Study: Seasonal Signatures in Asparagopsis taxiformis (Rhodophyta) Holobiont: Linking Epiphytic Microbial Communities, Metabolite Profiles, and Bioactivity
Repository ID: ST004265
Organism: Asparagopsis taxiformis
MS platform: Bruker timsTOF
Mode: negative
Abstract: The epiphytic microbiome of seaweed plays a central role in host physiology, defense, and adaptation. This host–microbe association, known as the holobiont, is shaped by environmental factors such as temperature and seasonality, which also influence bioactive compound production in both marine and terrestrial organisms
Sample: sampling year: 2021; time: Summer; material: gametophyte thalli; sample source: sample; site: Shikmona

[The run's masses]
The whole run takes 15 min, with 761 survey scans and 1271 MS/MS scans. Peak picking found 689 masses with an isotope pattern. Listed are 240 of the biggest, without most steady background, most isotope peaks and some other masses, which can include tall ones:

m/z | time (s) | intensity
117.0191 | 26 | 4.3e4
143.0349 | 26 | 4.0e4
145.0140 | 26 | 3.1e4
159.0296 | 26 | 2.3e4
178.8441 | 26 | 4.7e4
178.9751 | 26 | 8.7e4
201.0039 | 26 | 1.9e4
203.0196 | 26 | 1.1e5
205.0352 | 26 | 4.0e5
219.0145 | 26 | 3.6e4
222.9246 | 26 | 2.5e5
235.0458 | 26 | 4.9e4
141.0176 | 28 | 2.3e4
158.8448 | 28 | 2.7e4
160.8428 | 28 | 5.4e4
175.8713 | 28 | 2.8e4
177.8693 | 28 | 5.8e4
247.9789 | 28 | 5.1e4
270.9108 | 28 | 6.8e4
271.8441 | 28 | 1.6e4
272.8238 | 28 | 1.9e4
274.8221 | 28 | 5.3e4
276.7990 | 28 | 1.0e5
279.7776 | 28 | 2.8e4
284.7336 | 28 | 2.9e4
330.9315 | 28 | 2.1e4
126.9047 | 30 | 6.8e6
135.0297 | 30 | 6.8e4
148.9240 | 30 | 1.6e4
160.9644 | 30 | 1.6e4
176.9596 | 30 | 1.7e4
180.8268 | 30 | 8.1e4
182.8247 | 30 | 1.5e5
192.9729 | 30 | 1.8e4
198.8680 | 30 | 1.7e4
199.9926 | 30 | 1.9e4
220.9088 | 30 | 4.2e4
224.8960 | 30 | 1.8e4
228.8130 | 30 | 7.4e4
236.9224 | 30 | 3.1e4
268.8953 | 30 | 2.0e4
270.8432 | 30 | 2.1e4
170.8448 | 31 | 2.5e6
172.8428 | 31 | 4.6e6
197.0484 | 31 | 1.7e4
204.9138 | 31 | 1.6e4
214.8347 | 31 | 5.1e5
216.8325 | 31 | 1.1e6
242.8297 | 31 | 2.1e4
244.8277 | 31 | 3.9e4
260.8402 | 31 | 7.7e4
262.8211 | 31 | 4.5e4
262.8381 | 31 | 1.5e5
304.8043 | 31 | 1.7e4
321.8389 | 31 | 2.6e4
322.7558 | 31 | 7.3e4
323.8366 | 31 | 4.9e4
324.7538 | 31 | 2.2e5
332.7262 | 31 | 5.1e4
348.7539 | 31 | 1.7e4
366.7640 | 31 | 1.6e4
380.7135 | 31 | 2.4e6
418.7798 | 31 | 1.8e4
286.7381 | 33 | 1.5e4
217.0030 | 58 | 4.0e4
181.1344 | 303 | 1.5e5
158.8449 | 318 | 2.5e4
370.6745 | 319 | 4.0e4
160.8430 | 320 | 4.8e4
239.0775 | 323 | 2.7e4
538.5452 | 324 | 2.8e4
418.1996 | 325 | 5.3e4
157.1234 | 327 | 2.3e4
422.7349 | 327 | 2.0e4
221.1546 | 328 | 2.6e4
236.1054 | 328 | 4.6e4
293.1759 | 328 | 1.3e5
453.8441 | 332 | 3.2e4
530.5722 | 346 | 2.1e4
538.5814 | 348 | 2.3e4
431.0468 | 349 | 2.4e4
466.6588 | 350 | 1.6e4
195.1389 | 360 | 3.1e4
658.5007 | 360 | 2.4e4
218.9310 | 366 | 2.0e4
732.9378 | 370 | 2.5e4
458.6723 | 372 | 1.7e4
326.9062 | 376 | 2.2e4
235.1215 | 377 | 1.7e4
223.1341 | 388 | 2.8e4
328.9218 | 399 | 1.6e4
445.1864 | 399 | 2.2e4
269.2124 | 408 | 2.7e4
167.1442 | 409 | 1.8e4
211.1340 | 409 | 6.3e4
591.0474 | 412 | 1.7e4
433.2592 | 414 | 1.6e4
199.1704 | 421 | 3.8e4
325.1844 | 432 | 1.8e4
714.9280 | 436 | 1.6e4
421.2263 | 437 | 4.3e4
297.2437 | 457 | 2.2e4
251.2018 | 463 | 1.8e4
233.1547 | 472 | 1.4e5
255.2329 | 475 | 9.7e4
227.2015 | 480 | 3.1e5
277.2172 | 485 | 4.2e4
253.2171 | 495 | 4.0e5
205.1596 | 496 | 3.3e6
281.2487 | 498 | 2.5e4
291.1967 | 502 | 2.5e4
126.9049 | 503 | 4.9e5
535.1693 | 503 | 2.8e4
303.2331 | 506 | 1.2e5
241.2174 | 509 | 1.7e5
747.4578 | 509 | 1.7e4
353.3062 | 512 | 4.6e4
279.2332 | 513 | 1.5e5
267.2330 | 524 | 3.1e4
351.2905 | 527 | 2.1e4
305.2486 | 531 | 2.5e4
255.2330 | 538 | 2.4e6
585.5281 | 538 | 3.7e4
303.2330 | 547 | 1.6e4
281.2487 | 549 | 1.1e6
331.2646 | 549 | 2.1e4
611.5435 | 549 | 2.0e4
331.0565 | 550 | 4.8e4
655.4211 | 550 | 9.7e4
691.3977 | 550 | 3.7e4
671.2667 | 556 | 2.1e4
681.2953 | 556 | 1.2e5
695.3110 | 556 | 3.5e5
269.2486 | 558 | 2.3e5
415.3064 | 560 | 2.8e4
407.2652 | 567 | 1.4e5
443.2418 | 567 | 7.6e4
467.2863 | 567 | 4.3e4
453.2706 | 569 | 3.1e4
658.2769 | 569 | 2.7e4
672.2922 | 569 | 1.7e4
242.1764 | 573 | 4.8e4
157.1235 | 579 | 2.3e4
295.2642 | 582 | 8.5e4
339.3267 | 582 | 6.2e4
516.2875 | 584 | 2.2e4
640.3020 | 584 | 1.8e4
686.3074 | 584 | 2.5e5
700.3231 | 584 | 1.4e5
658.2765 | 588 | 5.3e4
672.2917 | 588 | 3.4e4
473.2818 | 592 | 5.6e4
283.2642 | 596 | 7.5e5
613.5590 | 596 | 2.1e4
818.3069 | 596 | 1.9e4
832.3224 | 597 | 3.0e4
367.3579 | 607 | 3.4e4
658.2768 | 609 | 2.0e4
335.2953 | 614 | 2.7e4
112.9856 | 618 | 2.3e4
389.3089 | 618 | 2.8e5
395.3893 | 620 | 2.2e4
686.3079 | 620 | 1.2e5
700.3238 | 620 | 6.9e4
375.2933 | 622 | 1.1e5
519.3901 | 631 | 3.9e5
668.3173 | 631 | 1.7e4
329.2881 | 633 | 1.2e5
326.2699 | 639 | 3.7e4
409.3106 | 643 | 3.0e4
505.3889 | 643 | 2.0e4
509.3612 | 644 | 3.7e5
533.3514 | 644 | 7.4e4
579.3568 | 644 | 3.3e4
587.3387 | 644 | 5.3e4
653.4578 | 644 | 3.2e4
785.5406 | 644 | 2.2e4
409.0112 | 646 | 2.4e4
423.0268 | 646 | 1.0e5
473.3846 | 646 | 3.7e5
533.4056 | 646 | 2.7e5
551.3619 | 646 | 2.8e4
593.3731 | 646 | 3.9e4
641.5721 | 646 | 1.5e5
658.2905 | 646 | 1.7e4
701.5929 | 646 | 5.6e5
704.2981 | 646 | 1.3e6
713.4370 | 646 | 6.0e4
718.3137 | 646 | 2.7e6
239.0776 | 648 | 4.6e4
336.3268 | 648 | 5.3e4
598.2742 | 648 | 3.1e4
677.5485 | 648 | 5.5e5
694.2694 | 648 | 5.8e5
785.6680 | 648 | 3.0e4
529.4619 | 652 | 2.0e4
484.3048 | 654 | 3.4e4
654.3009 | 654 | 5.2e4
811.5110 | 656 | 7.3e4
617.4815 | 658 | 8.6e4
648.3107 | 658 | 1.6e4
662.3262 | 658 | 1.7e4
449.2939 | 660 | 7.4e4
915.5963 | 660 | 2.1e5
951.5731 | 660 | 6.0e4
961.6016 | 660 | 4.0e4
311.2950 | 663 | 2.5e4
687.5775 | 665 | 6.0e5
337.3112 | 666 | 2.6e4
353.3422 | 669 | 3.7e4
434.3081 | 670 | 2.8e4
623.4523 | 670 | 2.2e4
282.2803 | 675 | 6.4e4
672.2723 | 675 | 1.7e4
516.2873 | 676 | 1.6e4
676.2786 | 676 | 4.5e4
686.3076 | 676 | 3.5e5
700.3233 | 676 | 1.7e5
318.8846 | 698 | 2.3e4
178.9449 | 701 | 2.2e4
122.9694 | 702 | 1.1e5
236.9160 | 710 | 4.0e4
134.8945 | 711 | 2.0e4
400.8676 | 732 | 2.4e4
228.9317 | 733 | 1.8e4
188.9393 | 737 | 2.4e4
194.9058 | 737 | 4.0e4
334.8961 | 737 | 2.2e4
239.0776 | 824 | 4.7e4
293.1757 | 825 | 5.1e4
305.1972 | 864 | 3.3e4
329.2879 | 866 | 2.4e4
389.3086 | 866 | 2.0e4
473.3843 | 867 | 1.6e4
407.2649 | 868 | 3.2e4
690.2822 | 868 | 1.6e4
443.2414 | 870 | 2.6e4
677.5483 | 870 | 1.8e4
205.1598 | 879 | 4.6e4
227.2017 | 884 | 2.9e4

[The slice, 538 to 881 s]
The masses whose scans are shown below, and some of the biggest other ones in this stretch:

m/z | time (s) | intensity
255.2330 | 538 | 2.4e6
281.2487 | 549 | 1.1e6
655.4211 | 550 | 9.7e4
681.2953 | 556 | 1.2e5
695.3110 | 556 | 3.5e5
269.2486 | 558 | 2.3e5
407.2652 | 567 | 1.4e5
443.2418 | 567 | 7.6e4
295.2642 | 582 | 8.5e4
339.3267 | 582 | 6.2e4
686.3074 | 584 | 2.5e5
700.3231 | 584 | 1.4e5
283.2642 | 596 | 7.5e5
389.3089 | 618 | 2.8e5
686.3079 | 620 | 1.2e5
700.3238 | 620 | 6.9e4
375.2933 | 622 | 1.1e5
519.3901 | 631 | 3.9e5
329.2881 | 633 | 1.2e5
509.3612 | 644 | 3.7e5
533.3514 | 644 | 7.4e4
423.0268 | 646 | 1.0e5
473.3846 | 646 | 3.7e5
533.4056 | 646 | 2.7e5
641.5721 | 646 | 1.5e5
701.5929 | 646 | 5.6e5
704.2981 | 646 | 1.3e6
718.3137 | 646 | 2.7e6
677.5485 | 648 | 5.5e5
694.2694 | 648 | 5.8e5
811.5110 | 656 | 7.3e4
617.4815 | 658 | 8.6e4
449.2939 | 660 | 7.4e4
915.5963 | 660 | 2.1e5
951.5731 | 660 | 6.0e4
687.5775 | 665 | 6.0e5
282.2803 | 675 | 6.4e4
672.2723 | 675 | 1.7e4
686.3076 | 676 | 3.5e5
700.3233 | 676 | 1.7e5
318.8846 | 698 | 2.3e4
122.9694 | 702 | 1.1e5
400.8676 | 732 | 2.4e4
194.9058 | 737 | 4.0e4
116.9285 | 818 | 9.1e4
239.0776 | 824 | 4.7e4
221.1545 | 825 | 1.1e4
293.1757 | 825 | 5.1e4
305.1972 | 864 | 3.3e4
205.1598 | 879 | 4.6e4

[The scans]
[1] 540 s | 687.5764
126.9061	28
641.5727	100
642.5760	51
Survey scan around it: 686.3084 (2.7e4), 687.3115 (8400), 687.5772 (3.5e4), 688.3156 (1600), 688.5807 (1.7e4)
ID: Tentative composition C40H79O8-. This scan alone may not settle the call. Estimated probability 0.83.
Annotated peaks:
- 641.5727 C39H77O6- (loss of CH2O2)

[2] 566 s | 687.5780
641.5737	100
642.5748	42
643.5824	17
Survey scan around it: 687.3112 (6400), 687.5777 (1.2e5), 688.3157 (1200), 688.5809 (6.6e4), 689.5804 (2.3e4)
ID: Likely inorganic or metal-containing ion. Estimated probability 0.80.

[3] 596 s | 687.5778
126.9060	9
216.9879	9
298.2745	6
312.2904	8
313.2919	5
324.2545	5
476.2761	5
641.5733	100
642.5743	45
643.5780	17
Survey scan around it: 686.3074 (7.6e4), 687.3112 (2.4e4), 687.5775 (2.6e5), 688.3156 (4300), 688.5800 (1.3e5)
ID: Likely inorganic or metal-containing ion. Estimated probability 0.80.

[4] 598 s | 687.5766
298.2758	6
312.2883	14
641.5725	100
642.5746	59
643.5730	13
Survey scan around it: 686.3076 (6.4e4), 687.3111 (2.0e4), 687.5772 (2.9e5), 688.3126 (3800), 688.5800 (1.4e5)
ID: Likely inorganic or metal-containing ion. Estimated probability 0.80.

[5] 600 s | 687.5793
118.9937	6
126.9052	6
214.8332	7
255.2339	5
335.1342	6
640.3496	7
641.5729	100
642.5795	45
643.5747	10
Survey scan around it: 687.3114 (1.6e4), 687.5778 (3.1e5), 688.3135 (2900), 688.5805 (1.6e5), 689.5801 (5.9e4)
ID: Likely inorganic or metal-containing ion. Estimated probability 0.80.

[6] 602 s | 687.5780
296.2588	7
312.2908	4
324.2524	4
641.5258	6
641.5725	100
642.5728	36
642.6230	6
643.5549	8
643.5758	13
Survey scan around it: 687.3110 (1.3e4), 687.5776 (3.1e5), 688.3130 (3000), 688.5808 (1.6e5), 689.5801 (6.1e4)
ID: Likely inorganic or metal-containing ion. Estimated probability 0.80.

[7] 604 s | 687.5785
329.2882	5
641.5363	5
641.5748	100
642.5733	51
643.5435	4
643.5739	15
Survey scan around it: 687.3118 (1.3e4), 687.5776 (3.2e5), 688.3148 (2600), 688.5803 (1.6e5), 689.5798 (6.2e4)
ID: Likely inorganic or metal-containing ion. Estimated probability 0.80.

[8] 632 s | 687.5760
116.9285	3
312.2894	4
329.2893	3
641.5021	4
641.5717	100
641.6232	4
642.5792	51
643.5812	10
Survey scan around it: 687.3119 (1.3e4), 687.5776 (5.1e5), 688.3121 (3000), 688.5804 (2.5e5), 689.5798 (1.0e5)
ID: Likely inorganic or metal-containing ion. Estimated probability 0.80.

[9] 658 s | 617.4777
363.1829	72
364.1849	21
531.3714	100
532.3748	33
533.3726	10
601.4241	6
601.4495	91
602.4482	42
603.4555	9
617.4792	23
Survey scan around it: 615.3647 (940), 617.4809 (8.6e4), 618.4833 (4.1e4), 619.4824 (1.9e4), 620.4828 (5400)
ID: Ranked ion formulas (unconfirmed): C38H65O6-, score 0.36. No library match.

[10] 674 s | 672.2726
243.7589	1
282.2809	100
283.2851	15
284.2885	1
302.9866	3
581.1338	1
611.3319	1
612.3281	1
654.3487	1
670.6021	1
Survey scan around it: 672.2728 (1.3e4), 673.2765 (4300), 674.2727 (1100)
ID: Ranked ion formulas (unconfirmed): C27H46NO18-, score 0.32. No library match.

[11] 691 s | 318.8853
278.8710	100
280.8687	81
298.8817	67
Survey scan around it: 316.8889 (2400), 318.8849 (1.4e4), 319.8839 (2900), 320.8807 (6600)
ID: Likely inorganic or metal-containing ion. Estimated probability 0.80.

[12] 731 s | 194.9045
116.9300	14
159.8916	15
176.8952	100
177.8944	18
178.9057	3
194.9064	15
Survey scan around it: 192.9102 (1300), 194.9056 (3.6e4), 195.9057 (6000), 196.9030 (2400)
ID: Likely inorganic or metal-containing ion. Estimated probability 0.80.

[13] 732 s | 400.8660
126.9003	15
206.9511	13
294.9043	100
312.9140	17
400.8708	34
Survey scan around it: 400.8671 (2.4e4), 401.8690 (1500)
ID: Likely inorganic or metal-containing ion. Estimated probability 0.80.

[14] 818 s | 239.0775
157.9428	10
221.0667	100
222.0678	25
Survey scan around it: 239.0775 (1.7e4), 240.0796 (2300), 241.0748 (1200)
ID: Ion C8H15O8-, likely [M-H]- of C8H16O8; structure open. Estimated probability 0.77.
Annotated peaks:
- 221.0667 C8H13O7- (loss of H2O)

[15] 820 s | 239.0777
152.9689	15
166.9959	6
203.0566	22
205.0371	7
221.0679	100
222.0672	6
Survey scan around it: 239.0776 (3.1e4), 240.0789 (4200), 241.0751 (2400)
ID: Composition C8H15O8-; not identified further. This scan alone may not settle the call.

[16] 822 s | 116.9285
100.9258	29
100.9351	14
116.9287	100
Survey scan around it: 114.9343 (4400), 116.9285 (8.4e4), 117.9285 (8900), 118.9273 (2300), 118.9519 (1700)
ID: Likely inorganic or metal-containing ion. This scan alone may not settle the call. Estimated probability 0.78.

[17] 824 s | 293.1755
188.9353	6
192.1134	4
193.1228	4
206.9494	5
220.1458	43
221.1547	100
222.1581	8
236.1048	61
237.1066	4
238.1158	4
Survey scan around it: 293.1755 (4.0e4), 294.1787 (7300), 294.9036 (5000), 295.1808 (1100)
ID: Composition C17H25O4-; not identified further. This scan alone may not settle the call. Estimated probability 0.97.
Annotated peaks:
- 236.1048 C13H16O4-•
- 221.1547 C14H21O2- (loss of C3H4O2)

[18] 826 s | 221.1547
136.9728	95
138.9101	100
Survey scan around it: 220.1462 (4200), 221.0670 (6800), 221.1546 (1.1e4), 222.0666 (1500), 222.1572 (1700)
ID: Tentative composition C14H21O2-. This scan alone may not settle the call. Much of the strong signal is not assigned to this ion.

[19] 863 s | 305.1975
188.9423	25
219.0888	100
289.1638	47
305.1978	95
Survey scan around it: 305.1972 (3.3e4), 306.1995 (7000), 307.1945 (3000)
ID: Tentative composition C15H29O6-. This scan alone may not settle the call.

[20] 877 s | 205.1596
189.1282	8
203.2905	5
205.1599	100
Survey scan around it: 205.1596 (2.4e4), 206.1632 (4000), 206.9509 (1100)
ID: Ion C14H21O-, likely [M-H]- of C14H22O; structure open. This scan alone may not settle the call. Estimated probability 0.88.
Annotated peaks:
- 205.1599 C14H21O- (precursor)
- 189.1282 C13H17O- (loss of CH4)
Structure candidates for C14H22O [M-H]-, most likely first:
- 2,4-di-tert-Butylphenol, CC(C)(C)c1ccc(O)c(C(C)(C)C)c1 0.08
- 2,5-Di-tert-butylphenol, CC(C)(C)c1ccc(C(C)(C)C)c(O)c1 0.04
- 2,6-Di-tert-butylphenol, CC(C)(C)c1cccc(C(C)(C)C)c1O 0.03
- none of these 0.85

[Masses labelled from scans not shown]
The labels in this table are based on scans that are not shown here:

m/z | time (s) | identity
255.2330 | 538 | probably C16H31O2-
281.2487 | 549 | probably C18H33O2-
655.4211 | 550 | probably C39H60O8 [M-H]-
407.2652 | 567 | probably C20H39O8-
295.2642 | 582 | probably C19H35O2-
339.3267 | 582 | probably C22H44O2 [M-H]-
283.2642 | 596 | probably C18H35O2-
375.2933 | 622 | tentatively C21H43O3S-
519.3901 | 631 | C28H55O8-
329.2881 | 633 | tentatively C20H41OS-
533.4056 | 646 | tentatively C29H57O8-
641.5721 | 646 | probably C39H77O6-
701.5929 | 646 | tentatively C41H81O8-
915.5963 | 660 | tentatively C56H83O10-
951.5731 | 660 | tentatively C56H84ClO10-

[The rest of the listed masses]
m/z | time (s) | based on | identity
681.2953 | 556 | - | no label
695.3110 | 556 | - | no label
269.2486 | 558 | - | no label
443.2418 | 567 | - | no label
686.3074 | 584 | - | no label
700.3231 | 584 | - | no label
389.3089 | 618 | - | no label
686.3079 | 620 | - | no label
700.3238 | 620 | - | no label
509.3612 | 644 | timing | probably [M+Cl]- of the molecule that gives 533.4056 (tentatively C27H54O6)
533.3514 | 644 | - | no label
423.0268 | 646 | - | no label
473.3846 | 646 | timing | probably [M-H]- of the molecule that gives 533.4056 (tentatively C27H54O6)
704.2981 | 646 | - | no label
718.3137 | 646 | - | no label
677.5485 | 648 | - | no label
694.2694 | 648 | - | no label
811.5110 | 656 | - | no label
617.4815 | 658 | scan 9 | no label
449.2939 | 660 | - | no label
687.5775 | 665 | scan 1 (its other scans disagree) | tentatively C40H79O8-
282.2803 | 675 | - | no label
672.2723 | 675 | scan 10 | no label
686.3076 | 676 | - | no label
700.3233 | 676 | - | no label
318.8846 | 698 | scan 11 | probably an inorganic or metal-containing ion
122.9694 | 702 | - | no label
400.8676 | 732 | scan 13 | probably an inorganic or metal-containing ion
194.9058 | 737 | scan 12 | probably an inorganic or metal-containing ion
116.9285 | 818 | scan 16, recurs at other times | probably an inorganic or metal-containing ion (perhaps background, or a peak's tail)
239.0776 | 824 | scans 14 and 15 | probably C8H16O8 [M-H]-
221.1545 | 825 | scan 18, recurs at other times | tentatively C14H21O2- (the spectrum may be mixed) (perhaps background, or a peak's tail)
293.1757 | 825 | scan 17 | probably C17H25O4-
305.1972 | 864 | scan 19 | tentatively C15H29O6-
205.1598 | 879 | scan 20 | probably C14H22O [M-H]-

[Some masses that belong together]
- At 646 s, 3 masses probably come from one molecule, C27H54O6: 533.4056 [M+CH3COO]-, 473.3846 [M-H]- and 509.3612 [M+Cl]-.